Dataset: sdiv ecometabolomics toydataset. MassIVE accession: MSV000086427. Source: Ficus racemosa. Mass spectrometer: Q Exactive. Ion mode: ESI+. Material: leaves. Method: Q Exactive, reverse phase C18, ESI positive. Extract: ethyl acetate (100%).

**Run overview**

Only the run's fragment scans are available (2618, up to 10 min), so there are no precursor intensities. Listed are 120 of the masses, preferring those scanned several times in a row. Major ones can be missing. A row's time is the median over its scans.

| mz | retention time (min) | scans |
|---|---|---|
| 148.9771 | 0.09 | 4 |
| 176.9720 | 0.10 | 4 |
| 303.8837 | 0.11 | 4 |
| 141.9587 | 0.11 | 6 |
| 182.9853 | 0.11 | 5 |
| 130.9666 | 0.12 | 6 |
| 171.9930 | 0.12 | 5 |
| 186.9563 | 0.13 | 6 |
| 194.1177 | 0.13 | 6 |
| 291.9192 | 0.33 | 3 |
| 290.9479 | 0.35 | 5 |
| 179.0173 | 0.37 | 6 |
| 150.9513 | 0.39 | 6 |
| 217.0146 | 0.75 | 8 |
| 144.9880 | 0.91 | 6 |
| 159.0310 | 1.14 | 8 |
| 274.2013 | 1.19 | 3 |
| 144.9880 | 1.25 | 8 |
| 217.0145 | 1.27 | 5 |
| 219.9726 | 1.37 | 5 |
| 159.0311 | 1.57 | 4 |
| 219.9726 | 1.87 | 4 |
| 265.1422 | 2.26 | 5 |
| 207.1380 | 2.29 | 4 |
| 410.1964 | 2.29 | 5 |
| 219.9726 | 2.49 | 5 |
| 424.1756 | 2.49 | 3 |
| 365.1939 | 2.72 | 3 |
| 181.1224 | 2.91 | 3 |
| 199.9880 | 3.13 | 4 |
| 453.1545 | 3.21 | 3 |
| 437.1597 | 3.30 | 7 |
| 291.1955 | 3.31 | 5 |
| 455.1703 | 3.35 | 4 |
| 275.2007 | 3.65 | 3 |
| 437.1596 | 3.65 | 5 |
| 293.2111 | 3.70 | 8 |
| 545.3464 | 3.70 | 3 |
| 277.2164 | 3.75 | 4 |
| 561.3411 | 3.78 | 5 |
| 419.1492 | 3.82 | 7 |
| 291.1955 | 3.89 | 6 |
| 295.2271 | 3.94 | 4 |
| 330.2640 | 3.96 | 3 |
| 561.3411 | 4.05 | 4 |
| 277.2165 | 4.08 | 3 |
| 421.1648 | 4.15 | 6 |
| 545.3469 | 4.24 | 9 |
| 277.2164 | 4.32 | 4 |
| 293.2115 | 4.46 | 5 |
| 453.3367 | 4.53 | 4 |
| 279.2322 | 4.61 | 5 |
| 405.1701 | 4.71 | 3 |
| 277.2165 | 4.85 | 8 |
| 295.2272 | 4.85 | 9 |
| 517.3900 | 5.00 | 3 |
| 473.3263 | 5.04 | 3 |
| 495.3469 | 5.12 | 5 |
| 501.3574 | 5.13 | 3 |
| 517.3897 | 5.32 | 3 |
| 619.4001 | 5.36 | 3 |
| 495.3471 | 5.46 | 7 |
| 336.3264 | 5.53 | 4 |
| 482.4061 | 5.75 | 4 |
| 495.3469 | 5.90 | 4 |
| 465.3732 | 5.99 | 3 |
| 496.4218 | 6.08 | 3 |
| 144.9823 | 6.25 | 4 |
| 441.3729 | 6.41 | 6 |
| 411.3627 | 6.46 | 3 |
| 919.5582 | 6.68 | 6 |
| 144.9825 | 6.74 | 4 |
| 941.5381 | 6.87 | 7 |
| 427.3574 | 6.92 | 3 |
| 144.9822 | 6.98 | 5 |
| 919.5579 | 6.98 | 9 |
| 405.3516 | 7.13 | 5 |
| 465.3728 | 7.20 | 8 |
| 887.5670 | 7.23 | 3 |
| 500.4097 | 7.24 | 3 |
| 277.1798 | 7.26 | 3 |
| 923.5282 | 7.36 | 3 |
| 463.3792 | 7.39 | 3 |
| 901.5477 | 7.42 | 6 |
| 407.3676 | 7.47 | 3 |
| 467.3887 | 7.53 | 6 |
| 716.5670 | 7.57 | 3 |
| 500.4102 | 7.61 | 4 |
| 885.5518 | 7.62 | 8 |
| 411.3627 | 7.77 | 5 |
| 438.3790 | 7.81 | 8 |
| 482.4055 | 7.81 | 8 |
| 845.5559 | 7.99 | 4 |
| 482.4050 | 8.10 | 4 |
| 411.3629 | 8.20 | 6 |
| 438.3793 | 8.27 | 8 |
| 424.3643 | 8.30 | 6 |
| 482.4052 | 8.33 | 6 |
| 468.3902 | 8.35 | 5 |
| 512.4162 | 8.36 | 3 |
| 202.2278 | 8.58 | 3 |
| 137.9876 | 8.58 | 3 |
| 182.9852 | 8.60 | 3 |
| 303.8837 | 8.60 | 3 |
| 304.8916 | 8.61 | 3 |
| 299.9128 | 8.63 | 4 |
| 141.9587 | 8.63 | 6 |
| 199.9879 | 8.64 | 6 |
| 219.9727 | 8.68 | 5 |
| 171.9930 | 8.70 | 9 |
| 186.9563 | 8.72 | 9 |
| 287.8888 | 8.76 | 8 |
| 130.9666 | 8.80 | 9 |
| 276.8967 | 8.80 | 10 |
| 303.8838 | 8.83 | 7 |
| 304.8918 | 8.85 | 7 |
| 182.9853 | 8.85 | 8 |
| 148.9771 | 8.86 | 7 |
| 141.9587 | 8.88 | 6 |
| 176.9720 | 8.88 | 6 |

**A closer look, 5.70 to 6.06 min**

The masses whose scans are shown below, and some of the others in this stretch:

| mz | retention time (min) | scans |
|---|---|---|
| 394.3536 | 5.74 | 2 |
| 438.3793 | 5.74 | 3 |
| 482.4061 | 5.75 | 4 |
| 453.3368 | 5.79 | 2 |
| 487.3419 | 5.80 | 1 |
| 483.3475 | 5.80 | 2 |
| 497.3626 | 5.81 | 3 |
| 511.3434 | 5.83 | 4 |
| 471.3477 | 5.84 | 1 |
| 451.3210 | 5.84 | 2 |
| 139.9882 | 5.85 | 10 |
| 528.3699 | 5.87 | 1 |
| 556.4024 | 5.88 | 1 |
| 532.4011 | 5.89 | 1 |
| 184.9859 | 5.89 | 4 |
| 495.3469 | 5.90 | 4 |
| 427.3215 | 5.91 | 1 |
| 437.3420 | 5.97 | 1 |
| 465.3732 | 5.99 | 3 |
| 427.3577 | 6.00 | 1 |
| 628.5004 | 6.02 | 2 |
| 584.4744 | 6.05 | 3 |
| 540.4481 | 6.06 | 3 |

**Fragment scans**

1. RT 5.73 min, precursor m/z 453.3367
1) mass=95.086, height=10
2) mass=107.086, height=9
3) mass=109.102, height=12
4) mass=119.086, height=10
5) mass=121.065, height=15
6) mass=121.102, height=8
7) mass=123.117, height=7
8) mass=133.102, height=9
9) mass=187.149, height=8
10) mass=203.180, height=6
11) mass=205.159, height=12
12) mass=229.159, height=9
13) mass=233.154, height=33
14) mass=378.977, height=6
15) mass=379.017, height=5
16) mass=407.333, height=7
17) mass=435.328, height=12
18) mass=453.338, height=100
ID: Ion formula C30H45O3+; adduct and structure open. Likely class: Prenol lipids. A better scan would help confirm this.
Annotated peaks:
95.086: C7H11+
107.086: C8H11+
109.102: C8H13+
119.086: C9H11+
121.065: C8H9O+
123.117: C9H15+
187.149: C14H19+
203.180: C15H23+
205.159: C14H21O+
229.159: C16H21O+
233.154: C15H21O2+
407.333: C29H43O+ loss of CH2O2
435.328: C30H43O2+ loss of H2O
453.338: C30H45O3+ precursor

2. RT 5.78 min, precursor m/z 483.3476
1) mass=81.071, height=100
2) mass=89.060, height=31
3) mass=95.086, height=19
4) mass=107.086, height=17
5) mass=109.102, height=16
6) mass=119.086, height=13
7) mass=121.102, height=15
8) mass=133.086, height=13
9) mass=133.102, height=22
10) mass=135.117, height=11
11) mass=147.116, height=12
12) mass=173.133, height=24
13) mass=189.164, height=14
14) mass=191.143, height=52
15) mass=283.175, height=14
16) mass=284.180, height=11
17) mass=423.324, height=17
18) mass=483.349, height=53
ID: [M+H]+ of C31H46O4; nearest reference COC(=O)C1(C)CCC2(C)CCC3(C)C(=CC(=O)C4C5(C)CCC(=O)C(C)(C)C5CCC43C)C2C1, or a close isomer. Alternative with the same formula: COC(=O)C1(C)CCC2(C)CCC3(C)C(=C2C1)CC(=O)C1C2(C)CCC(=O)C(C)(C)C2CCC13C. Compound class: Prenol lipids.
Annotated peaks:
81.071: C6H9+
95.086: C7H11+
107.086: C8H11+
109.102: C8H13+
119.086: C9H11+
135.117: C10H15+
147.116: C11H15+
173.133: C13H17+
189.164: C14H21+
483.349: C31H47O4+ precursor

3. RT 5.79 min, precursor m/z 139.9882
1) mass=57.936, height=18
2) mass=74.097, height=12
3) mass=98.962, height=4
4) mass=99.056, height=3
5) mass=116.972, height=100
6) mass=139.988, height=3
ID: Reads as inorganic or metal-containing ion. A better scan would help confirm this.

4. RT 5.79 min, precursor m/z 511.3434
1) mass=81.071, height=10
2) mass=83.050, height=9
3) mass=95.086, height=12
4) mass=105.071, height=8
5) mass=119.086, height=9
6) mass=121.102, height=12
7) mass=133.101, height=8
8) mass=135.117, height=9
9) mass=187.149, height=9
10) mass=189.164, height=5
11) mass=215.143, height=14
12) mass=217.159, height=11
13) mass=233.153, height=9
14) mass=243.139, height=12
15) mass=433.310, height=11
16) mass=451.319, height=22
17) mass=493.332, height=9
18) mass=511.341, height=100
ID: Likely formula C32H46O5 ([M+H]+, ion C32H47O5+). A better scan would help confirm this.
Annotated peaks:
81.071: C6H9+
83.050: C5H7O+
95.086: C7H11+
105.071: C8H9+
119.086: C9H11+
135.117: C10H15+
187.149: C14H19+
189.164: C14H21+
215.143: C15H19O+
217.159: C15H21O+
243.139: C16H19O2+
493.332: C32H45O4+ loss of H2O
511.341: C32H47O5+ precursor

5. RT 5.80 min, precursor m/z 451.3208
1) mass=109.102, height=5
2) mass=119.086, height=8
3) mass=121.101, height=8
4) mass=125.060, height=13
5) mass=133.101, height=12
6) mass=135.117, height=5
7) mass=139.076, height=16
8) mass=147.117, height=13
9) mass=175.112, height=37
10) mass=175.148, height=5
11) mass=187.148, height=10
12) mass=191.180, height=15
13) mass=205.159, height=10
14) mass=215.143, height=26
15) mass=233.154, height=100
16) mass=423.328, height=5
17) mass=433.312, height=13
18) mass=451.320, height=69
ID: Ion formula C30H43O3+; adduct and structure open. Possibly formed in the source.
Annotated peaks:
109.102: C8H13+
119.086: C9H11+
125.060: C7H9O2+
135.117: C10H15+
139.076: C8H11O2+
147.117: C11H15+
175.112: C12H15O+
175.148: C13H19+
187.148: C14H19+
191.180: C14H23+
205.159: C14H21O+
215.143: C15H19O+
233.154: C15H21O2+
423.328: C29H43O2+ loss of CO
433.312: C30H41O2+ loss of H2O
451.320: C30H43O3+ precursor

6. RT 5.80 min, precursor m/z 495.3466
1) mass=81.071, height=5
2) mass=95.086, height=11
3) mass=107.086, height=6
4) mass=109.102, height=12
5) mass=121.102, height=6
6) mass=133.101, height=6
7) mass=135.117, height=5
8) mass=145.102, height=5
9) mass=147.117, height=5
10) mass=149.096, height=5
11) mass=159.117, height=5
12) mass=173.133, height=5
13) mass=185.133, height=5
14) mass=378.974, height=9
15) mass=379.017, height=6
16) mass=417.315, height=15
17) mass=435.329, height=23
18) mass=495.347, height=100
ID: Ion formula C32H47O4+; adduct and structure open.
Annotated peaks:
81.071: C6H9+
95.086: C7H11+
107.086: C8H11+
109.102: C8H13+
135.117: C10H15+
145.102: C11H13+
147.117: C11H15+
159.117: C12H15+
173.133: C13H17+
185.133: C14H17+
435.329: C30H43O2+ loss of C2H4O2
495.347: C32H47O4+ precursor

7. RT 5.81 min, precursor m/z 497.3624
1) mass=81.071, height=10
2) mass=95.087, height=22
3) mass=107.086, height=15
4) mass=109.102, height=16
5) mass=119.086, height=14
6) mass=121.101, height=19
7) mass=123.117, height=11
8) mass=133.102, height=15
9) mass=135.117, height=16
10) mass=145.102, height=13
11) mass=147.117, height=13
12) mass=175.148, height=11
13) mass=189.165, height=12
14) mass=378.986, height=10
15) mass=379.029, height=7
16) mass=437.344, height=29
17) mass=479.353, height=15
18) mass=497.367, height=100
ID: Ion formula C32H49O4+; adduct and structure open. Likely class: Prenol lipids.
Annotated peaks:
81.071: C6H9+
95.087: C7H11+
107.086: C8H11+
109.102: C8H13+
119.086: C9H11+
123.117: C9H15+
135.117: C10H15+
145.102: C11H13+
147.117: C11H15+
175.148: C13H19+
189.165: C14H21+
437.344: C30H45O2+ loss of C2H4O2
479.353: C32H47O3+ loss of H2O
497.367: C32H49O4+ precursor

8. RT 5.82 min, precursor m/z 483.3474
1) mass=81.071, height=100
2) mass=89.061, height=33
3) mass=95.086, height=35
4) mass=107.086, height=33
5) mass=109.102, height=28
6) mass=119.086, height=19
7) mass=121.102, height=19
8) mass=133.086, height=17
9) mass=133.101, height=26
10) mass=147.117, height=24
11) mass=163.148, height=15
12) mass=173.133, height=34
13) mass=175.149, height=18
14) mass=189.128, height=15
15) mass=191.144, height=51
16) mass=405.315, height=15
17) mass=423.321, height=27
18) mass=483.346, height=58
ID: By mass alone: 173.133 C13H17+, 119.086 C9H11+, 109.102 C8H13+, 107.086 C8H11+, 95.086 C7H11+, 89.061 C4H9O2+. Possible markers: 89.061 (polyethylene glycol unit).

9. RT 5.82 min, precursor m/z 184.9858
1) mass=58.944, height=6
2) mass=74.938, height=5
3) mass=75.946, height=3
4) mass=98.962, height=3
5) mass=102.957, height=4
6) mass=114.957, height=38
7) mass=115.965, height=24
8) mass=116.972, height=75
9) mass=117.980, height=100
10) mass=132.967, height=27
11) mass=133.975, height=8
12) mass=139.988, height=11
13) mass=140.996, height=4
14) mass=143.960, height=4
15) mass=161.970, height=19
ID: Reads as inorganic or metal-containing ion.

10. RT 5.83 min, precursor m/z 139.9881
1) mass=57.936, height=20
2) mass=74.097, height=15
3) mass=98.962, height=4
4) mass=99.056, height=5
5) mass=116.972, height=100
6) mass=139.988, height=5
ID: Reads as inorganic or metal-containing ion. A better scan would help confirm this.

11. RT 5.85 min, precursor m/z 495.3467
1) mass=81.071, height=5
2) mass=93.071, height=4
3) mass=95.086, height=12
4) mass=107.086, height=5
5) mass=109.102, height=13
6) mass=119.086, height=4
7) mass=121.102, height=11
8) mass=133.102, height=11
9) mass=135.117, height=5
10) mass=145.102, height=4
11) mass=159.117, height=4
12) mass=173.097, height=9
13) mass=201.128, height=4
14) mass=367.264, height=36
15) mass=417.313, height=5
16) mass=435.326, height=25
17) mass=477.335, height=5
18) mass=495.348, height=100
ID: Ion formula C32H47O4+; adduct and structure open.
Annotated peaks:
81.071: C6H9+
93.071: C7H9+
95.086: C7H11+
107.086: C8H11+
109.102: C8H13+
119.086: C9H11+
135.117: C10H15+
145.102: C11H13+
159.117: C12H15+
173.097: C12H13O+
201.128: C14H17O+
367.264: C25H35O2+ loss of C7H12O2
495.348: C32H47O4+ precursor

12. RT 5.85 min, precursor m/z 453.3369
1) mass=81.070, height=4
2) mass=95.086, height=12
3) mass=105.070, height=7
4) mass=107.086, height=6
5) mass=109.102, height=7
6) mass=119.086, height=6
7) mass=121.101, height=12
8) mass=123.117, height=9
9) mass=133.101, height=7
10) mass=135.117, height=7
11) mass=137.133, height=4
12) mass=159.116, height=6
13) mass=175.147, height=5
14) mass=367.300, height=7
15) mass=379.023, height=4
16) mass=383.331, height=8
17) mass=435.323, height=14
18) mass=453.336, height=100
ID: Ion formula C30H45O3+; adduct and structure open.
Candidates, with the chance of each:
enoxolone, CC1(C(=O)O)CCC2(C)CCC3(C)C(=CC(=O)C4C5(C)CCC(O)C(C)(C)C5CCC43C)C2C1 as [M+H-H2O]+ 0.20
CC(C)C1=C2C3CCC4C5(C)CCC(=O)C(C)(C)C5CCC4(C)C3(C)CCC2(C=O)CC1=O as [M+H]+ 0.10
CC(=O)C1CCC2(C)CCC3C(=CC(=O)C4C3(C)CCC3C(C)(C)C(C=O)CCC34C)C2C1 as [M+H]+ 0.03
something else 0.67
Annotated peaks:
81.070: C6H9+
95.086: C7H11+
105.070: C8H9+
107.086: C8H11+
109.102: C8H13+
119.086: C9H11+
123.117: C9H15+
135.117: C10H15+
137.133: C10H17+
367.300: C26H39O+ loss of C4H6O2
453.336: C30H45O3+ precursor

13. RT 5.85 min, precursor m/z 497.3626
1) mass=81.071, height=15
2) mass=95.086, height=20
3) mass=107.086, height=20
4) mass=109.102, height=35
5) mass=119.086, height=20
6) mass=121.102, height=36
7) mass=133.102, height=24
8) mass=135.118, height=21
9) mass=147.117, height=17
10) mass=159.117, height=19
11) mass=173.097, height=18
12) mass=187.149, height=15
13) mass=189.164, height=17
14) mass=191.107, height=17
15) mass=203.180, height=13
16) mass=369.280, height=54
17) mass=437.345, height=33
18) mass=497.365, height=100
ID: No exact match. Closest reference: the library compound, CC(=CCCC(C)C1CCC2(C)C3=CCC4C(C)(C)C(=O)CCC4(C)C3CCC12C)C(=O)O ([M+H]+ 455.3520), shifted by +42.0106 (+C2H2O). So [M+H]+ of C32H48O4. The link is tentative.
Annotated peaks:
81.071: C6H9+
95.086: C7H11+
107.086: C8H11+
109.102: C8H13+
119.086: C9H11+
135.118: C10H15+
147.117: C11H15+
159.117: C12H15+
173.097: C12H13O+
187.149: C14H19+
189.164: C14H21+
191.107: C12H15O2+
203.180: C15H23+
437.345: C30H45O2+ loss of C2H4O2
497.365: C32H49O4+ precursor

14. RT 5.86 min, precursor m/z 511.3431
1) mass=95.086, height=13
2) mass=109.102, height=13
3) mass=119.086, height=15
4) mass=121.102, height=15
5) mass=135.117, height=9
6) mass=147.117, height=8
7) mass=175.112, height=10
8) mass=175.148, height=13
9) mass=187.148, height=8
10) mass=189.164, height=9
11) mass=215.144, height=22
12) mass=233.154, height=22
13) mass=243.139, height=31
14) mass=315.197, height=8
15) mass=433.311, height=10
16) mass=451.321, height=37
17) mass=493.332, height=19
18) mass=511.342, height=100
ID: Ion formula C32H47O5+; adduct and structure open.
Annotated peaks:
95.086: C7H11+
109.102: C8H13+
119.086: C9H11+
135.117: C10H15+
147.117: C11H15+
175.112: C12H15O+
175.148: C13H19+
187.148: C14H19+
189.164: C14H21+
215.144: C15H19O+
233.154: C15H21O2+
243.139: C16H19O2+
315.197: C20H27O3+ loss of C12H20O2
433.311: C30H41O2+ loss of C2H6O3
451.321: C30H43O3+ loss of C2H4O2
493.332: C32H45O4+ loss of H2O
511.342: C32H47O5+ precursor

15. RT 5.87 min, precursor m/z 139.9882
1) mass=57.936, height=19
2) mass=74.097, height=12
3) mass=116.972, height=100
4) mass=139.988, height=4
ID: Reads as inorganic or metal-containing ion. A better scan would help confirm this.

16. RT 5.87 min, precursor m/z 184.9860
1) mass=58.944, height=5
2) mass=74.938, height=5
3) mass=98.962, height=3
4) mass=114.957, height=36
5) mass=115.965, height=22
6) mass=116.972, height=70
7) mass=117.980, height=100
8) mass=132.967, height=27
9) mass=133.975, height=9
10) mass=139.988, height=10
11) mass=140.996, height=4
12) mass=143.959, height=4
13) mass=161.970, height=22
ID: Reads as inorganic or metal-containing ion.

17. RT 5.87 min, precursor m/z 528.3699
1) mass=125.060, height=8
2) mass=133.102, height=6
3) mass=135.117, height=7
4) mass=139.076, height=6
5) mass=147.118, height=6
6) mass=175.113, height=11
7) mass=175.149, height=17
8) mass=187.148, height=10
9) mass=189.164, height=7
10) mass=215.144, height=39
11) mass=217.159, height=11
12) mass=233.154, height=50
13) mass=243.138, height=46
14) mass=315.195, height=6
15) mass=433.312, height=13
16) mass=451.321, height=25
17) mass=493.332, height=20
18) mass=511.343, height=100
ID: By mass alone: 147.118 C11H15+, 125.060 C7H9O2+. Formula candidates: C32H50NO5+, score 0.44.

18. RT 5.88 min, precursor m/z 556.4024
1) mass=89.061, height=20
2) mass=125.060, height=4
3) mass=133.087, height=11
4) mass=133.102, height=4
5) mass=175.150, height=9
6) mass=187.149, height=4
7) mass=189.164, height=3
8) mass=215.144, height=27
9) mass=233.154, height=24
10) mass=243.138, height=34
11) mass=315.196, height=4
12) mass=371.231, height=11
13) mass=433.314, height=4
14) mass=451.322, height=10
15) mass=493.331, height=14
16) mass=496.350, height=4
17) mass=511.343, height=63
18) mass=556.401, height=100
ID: By mass alone: 125.060 C7H9O2+, 89.061 C4H9O2+. Possible markers: 89.061 (polyethylene glycol unit).

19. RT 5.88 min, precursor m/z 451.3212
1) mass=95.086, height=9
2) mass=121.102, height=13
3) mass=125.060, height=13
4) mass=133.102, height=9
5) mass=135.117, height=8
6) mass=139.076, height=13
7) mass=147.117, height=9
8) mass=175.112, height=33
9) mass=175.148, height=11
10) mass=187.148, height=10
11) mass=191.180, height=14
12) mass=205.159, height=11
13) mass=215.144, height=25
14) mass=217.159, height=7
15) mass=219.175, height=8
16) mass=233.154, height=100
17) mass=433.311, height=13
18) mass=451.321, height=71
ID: Ion formula C30H43O3+; adduct and structure open. Possibly formed in the source.
Annotated peaks:
95.086: C7H11+
125.060: C7H9O2+
135.117: C10H15+
139.076: C8H11O2+
147.117: C11H15+
175.112: C12H15O+
175.148: C13H19+
187.148: C14H19+
191.180: C14H23+
205.159: C14H21O+
215.144: C15H19O+
217.159: C15H21O+
219.175: C15H23O+
233.154: C15H21O2+
433.311: C30H41O2+ loss of H2O
451.321: C30H43O3+ precursor

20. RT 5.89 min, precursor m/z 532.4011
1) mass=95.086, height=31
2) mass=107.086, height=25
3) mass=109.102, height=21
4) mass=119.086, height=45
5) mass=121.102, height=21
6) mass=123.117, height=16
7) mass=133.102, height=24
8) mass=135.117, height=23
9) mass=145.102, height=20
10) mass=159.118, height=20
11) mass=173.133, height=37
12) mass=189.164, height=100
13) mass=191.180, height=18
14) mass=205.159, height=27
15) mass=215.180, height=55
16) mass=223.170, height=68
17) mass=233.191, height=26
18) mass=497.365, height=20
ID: Likely formula C32H50O5 ([M+NH4]+, ion C32H54NO5+).
Candidates for C32H50O5 [M+NH4]+, with the chance of each:
3-O-Acetyloleanderolide, CC(=O)OC1CCC2(C)C(CCC3(C)C2CC(O)C24OC(=O)C5(CCC(C)(C)CC52)CCC34C)C1(C)C 0.06
Alisol B 23-acetate, CC(=O)OC(CC(C)C1=C2CC(O)C3C4(C)CCC(=O)C(C)(C)C4CCC3(C)C2(C)CC1)C1OC1(C)C 0.05
something else 0.89
Annotated peaks:
95.086: C7H11+
107.086: C8H11+
109.102: C8H13+
119.086: C9H11+
123.117: C9H15+
135.117: C10H15+
145.102: C11H13+
159.118: C12H15+
173.133: C13H17+
189.164: C14H21+
191.180: C14H23+
205.159: C14H21O+
215.180: C16H23+
223.170: C14H23O2+
233.191: C16H25O+
497.365: C32H49O4+ loss of H2O + NH3

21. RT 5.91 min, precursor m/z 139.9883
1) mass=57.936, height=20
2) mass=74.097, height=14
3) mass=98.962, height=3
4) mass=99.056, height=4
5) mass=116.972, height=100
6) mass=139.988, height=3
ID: Reads as inorganic or metal-containing ion. A better scan would help confirm this.

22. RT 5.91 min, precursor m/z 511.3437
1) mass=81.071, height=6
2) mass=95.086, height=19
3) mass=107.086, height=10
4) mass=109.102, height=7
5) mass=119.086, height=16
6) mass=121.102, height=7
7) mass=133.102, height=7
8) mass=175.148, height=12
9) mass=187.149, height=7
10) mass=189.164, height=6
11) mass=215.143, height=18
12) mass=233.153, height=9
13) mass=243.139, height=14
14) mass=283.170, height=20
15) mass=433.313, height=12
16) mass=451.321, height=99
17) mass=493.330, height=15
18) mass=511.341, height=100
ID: By mass alone: 119.086 C9H11+, 109.102 C8H13+, 107.086 C8H11+, 95.086 C7H11+, 81.071 C6H9+.

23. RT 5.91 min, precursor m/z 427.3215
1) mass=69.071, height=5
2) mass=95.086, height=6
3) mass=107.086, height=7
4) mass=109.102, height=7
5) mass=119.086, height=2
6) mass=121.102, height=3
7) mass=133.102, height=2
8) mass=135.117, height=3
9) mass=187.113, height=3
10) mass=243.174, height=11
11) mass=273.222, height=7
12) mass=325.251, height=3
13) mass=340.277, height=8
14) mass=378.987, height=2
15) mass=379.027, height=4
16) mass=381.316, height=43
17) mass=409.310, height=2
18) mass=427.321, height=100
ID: Ion formula C28H43O3+; adduct and structure open.
Annotated peaks:
69.071: C5H9+
95.086: C7H11+
107.086: C8H11+
109.102: C8H13+
119.086: C9H11+
135.117: C10H15+
187.113: C13H15O+
273.222: C19H29O+ loss of C9H14O2
340.277: C24H36O+•
381.316: C27H41O+ loss of CH2O2
427.321: C28H43O3+ precursor

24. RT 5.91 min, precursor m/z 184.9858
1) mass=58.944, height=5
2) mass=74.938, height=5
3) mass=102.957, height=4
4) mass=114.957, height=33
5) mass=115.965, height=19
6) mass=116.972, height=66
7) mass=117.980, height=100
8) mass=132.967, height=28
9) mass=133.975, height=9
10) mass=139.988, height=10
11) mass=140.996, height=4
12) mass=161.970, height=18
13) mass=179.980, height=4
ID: Reads as inorganic or metal-containing ion.

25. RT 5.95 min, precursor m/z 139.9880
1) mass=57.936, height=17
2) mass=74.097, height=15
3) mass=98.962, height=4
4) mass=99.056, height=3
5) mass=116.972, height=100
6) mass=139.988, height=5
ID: Reads as inorganic or metal-containing ion. A better scan would help confirm this.

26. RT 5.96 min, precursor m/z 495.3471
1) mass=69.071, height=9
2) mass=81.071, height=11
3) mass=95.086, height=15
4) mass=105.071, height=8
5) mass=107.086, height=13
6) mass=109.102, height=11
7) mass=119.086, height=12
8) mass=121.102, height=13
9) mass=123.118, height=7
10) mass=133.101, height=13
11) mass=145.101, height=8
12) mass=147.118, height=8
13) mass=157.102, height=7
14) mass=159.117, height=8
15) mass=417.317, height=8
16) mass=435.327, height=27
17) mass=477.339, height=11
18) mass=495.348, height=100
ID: Ion formula C32H47O4+; adduct and structure open.
Annotated peaks:
69.071: C5H9+
81.071: C6H9+
95.086: C7H11+
105.071: C8H9+
107.086: C8H11+
109.102: C8H13+
119.086: C9H11+
123.118: C9H15+
145.101: C11H13+
147.118: C11H15+
157.102: C12H13+
159.117: C12H15+
417.317: C30H41O+ loss of C2H6O3
435.327: C30H43O2+ loss of C2H4O2
477.339: C32H45O3+ loss of H2O
495.348: C32H47O4+ precursor

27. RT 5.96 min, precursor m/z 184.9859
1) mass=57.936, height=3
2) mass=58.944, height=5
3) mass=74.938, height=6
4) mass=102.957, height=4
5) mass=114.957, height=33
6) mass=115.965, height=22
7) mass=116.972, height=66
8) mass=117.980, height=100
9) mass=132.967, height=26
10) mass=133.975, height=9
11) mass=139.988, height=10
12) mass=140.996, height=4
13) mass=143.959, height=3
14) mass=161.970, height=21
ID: Reads as inorganic or metal-containing ion.

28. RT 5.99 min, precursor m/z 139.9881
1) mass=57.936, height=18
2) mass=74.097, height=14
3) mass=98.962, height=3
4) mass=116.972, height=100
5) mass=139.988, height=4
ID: Reads as inorganic or metal-containing ion. A better scan would help confirm this.

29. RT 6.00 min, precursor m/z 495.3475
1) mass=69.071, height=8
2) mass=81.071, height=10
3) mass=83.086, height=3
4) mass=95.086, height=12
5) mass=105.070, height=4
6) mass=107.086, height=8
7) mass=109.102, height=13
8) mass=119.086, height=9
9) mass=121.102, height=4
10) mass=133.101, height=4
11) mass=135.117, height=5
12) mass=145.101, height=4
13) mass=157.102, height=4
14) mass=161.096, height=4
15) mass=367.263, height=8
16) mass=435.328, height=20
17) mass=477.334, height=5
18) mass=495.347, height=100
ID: Ion formula C32H47O4+; adduct and structure open.
Annotated peaks:
69.071: C5H9+
81.071: C6H9+
83.086: C6H11+
95.086: C7H11+
105.070: C8H9+
107.086: C8H11+
109.102: C8H13+
119.086: C9H11+
135.117: C10H15+
145.101: C11H13+
157.102: C12H13+
161.096: C11H13O+
435.328: C30H43O2+ loss of C2H4O2
495.347: C32H47O4+ precursor

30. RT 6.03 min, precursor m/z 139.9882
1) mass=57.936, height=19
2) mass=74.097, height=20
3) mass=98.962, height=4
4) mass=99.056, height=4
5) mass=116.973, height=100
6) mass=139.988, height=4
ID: Reads as inorganic or metal-containing ion. A better scan would help confirm this.

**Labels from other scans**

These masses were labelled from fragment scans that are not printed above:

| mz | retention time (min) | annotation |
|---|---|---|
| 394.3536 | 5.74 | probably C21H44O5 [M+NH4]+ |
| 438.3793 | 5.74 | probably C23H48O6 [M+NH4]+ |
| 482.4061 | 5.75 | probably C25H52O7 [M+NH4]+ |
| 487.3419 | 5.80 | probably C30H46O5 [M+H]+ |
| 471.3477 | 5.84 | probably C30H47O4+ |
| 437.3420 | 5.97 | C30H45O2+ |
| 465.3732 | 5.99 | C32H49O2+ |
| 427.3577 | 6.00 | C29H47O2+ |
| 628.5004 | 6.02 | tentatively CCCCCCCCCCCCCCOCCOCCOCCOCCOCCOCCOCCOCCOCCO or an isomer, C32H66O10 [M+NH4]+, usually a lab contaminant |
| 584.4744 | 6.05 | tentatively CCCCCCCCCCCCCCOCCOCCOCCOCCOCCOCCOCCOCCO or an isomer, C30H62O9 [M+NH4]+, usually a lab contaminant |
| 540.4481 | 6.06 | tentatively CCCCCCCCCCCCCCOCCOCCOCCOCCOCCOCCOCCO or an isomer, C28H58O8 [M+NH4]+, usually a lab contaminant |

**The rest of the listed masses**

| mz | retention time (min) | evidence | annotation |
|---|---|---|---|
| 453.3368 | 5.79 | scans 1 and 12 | probably C30H45O3+ |
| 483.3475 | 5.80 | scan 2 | tentatively COC(=O)C1(C)CCC2(C)CCC3(C)C(=CC(=O)C4C5(C)CCC(=O)C(C)(C)C5CCC43C)C2C1 or an isomer, C31H46O4 [M+H]+ |
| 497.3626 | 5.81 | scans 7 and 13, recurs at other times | probably C32H48O4 [M+H]+ (perhaps background, or a peak's tail) |
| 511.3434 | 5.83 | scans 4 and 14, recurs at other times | probably C32H46O5 [M+H]+ (perhaps background, or a peak's tail) |
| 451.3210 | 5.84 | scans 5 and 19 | C30H43O3+ |
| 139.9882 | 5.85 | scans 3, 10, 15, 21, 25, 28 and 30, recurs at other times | probably an inorganic or metal-containing ion (perhaps background, or a peak's tail) |
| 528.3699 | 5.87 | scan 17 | unknown |
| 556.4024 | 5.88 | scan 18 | unknown |
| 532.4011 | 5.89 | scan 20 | probably C32H50O5 [M+NH4]+ |
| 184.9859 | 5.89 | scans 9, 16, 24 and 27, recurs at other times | probably an inorganic or metal-containing ion (perhaps background, or a peak's tail) |
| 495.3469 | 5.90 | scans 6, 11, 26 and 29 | C32H47O4+ |
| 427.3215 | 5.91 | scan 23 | C28H43O3+ |